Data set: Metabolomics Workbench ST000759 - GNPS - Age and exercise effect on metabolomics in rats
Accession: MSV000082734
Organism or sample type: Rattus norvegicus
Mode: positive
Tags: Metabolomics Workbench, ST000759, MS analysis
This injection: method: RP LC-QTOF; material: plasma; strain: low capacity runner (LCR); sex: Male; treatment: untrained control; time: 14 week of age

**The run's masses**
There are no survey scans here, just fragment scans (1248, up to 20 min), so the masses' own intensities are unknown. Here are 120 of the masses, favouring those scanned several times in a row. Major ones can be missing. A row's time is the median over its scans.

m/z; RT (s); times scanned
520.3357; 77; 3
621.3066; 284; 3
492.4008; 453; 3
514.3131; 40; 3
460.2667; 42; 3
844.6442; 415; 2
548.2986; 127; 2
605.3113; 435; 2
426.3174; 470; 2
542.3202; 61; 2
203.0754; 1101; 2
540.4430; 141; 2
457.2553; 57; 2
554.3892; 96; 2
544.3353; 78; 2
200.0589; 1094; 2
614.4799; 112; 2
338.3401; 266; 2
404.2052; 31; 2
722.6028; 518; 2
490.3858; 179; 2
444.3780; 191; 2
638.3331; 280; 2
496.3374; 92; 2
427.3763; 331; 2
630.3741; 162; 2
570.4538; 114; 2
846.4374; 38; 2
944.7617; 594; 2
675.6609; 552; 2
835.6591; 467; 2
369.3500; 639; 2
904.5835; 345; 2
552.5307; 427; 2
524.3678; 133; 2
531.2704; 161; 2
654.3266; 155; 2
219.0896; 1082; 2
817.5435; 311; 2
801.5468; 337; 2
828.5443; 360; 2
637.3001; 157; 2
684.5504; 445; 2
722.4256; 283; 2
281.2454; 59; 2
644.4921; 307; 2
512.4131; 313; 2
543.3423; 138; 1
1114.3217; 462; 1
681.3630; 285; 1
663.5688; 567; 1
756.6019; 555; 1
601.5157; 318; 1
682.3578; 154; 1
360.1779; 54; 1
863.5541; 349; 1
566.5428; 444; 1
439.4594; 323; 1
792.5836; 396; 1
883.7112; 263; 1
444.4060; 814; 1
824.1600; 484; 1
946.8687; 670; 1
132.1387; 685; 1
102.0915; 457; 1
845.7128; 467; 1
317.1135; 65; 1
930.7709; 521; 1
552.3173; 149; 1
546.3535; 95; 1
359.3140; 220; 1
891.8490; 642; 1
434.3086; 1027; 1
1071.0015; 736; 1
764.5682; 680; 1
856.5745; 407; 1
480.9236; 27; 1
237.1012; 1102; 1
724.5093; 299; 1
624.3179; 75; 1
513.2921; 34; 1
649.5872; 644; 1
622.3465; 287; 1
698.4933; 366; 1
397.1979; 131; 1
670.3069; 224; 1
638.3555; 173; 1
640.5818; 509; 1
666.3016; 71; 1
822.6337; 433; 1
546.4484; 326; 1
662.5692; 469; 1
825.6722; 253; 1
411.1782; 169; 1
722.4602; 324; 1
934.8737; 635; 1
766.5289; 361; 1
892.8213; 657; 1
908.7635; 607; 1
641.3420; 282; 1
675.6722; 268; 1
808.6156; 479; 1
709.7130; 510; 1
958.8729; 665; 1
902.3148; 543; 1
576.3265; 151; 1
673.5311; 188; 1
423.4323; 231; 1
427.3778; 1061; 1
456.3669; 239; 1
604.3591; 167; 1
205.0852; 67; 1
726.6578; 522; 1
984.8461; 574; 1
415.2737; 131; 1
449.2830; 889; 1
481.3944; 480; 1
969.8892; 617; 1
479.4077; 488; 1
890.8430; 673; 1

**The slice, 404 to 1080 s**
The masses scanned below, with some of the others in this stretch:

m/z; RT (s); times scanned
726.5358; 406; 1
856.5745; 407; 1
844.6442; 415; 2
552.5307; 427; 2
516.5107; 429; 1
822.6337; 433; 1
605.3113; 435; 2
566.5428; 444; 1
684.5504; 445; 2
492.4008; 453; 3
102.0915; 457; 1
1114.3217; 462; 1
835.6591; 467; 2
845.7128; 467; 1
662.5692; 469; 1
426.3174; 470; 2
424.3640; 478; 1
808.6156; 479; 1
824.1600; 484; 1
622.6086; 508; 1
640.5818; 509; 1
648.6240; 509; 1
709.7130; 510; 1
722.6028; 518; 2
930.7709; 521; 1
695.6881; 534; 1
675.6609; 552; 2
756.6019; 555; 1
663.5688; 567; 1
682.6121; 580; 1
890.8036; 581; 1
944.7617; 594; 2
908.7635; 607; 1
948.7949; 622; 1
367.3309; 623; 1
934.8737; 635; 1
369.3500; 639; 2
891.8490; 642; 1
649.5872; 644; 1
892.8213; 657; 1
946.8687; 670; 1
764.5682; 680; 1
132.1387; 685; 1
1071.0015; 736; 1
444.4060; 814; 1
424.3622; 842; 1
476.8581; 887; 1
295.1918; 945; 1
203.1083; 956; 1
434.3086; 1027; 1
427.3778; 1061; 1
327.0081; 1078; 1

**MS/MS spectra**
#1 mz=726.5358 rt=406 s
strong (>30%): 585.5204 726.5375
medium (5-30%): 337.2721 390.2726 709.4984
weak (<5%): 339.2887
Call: Mass differences fit C2H8NO4P to 585.5204. Candidate ion formulas, none certain: C39H78NNaO7P+, score 0.55. The first would be C39H78NO7P as [M+Na]+. Under C39H78NNaO7P+: fragment formulas: 585.5204 C37H70NaO3+, 390.2726 C18H42NNaO4P+. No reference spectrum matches.

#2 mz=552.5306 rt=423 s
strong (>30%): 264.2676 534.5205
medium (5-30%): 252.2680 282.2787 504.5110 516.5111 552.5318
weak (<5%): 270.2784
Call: Cer 18:1;O2/17:0, C35H69NO3, [M+H]+; ceramide by its class-specific fragments.
Peaks:
- 552.5318 C35H70NO3+ (precursor)
- 282.2787 C18H36NO+
- 264.2676 C18H34N+
- 252.2680 C17H34N+

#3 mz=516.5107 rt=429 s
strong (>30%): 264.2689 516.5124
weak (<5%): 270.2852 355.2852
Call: Elutes with scan 2, and together they fit one molecule, C35H69NO3, as [M+H]+ there and [M+H-2H2O]+ here. A weak lead: Cer 35:1;O2, C35H69NO3, [M+H-2H2O]+. (p = 0.65).
Peaks:
- 516.5124 C35H66NO+ (precursor)
- 264.2689 C18H34N+

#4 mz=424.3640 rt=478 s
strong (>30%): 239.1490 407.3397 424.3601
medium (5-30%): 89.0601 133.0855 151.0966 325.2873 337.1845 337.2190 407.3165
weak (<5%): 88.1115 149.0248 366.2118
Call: Mass differences fit NH3 to 407.3397. Small ions: 89.0601 C4H9O2+. No formula scored well. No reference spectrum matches.

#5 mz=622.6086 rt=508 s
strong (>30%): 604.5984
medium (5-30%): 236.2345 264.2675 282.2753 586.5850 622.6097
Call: Ion formula C40H80NO3+; adduct and structure open. A better scan would help confirm this.

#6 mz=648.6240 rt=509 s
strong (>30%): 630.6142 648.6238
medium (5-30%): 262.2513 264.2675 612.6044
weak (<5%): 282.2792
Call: Ion formula C42H82NO3+; adduct and structure open. A better scan would help confirm this.

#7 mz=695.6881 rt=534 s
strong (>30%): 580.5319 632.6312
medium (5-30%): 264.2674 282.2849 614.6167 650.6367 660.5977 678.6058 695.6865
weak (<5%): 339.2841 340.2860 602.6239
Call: Likely inorganic or metal-containing ion. (p = 0.80)

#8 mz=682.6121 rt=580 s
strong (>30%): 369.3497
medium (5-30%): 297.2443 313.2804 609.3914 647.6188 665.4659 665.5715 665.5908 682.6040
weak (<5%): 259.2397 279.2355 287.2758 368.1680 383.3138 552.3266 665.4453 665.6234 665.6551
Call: Probably CE 18:2;O, C45H76O3, as [M+NH4]+. A better scan would help confirm this. (p = 0.84).
Peaks:
- 665.5908 C45H77O3+
- 369.3497 C27H45+
- 297.2443 C21H31N+•

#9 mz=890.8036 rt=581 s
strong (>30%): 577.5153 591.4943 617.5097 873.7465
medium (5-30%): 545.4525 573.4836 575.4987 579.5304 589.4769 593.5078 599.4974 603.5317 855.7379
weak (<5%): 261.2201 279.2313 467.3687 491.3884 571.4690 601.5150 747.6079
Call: Best ion formula, uncertain: C56H106NO6+. The selected precursor is its M+2 isotope peak.

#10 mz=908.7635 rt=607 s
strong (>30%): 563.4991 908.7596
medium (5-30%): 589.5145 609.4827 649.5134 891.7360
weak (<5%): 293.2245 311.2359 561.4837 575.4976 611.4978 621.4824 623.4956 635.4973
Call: No formula scored well. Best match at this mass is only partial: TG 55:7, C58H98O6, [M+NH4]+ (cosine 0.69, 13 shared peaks).

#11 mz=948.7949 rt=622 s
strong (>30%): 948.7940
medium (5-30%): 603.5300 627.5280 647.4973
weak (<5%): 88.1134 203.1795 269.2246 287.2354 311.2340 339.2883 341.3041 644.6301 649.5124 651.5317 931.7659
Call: Best ion formula, uncertain: C59H107NNaO6+. This ion alone may not settle the call.

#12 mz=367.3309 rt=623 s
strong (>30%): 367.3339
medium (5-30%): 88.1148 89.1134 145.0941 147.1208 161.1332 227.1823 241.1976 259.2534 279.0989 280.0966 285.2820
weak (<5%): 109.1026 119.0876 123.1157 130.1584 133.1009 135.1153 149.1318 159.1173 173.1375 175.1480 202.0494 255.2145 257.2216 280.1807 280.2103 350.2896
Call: Small ions: 161.1332 C12H17+, 159.1173 C12H15+, 149.1318 C11H17+, 133.1009 C10H13+, 130.1584 C8H20N+. No formula scored well. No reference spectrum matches.

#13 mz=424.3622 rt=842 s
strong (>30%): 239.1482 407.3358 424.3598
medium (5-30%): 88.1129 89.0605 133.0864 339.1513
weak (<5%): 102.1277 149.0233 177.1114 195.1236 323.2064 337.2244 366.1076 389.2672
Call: Small ions: 133.0864 C6H13O3+, 102.1277 C6H16N+, 89.0605 C4H9O2+, 88.1129 C5H14N+. Commonly read as 133.0864 (polyethylene glycol unit), though other structures fit. No formula scored well. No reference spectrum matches. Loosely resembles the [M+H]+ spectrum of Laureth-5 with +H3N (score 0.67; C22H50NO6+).

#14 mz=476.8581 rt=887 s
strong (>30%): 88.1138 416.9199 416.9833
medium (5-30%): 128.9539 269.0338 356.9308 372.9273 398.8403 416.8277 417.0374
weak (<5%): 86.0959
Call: Likely inorganic or metal-containing ion. (p = 0.65)

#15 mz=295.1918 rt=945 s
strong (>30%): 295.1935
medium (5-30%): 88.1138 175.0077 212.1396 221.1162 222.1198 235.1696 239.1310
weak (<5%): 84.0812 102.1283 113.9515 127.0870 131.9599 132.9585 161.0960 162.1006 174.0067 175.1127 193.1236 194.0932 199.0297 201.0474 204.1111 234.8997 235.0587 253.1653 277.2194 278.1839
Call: Mass differences fit C4H8 to 239.1310. Small ions: 102.1283 C6H16N+, 84.0812 C5H10N+. Commonly read as 84.0812 (lysine or pipecolate immonium), though other structures fit. No formula scored well. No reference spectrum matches.

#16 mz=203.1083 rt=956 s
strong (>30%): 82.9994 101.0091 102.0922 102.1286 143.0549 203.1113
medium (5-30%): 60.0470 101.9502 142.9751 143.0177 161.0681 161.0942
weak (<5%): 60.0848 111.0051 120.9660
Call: No formula scored well. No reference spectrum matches.

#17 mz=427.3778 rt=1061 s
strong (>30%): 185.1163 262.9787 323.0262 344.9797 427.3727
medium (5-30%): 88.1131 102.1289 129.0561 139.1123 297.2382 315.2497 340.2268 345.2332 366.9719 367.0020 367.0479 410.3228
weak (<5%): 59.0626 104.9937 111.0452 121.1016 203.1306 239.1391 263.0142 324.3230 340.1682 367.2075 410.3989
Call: Small ions: 139.1123 C9H15O+, 121.1016 C9H13+. No formula scored well. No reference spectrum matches.

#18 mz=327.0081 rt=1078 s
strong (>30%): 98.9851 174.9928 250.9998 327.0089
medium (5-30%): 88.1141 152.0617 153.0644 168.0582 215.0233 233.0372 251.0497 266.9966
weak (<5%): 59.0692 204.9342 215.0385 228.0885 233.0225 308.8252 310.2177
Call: Likely formula C9H18Cl3O4P ([M+H]+, ion C9H19Cl3O4P+).

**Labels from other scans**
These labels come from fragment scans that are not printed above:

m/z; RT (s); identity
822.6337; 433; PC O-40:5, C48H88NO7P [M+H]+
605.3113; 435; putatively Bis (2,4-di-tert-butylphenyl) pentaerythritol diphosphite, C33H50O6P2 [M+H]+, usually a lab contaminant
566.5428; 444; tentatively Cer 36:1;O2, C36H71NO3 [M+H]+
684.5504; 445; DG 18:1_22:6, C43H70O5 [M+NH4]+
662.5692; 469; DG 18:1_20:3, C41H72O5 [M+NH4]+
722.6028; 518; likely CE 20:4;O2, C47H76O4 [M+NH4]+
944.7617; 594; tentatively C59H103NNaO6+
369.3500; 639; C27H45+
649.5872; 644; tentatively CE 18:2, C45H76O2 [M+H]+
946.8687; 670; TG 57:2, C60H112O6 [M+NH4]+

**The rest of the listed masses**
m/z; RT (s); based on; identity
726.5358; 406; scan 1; not assigned
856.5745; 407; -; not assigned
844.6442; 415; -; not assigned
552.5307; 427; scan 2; Cer 18:1;O2/17:0, C35H69NO3 [M+H]+
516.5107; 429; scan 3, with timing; probably [M+H-2H2O]+ of the molecule that gives 552.5307 (Cer 18:1;O2/17:0)
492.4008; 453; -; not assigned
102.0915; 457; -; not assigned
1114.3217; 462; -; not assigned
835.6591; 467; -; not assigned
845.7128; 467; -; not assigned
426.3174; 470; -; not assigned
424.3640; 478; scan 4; not assigned
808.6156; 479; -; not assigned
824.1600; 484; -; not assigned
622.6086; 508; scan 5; probably C40H80NO3+
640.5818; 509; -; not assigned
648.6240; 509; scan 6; probably C42H82NO3+
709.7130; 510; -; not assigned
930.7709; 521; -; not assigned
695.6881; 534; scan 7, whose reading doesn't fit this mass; not assigned
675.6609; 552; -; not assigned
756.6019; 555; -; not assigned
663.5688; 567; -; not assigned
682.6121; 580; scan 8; likely CE 18:2;O, C45H76O3 [M+NH4]+
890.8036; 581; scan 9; perhaps an isotope peak of C56H106NO6+
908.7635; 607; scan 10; not assigned
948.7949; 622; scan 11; tentatively C59H107NNaO6+
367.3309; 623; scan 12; not assigned
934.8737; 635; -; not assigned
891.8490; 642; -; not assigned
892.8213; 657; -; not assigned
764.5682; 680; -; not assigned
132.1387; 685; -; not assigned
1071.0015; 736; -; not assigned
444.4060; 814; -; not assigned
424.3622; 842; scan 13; not assigned
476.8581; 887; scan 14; probably an inorganic or metal-containing ion
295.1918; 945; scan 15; not assigned
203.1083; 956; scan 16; not assigned
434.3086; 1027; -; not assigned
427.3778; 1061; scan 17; not assigned
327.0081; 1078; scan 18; probably C9H18Cl3O4P [M+H]+

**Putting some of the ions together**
- At 427 s, 2 masses probably come from one molecule, Cer 18:1;O2/17:0 (C35H69NO3): 552.5307 [M+H]+ and 516.5107 [M+H-2H2O]+.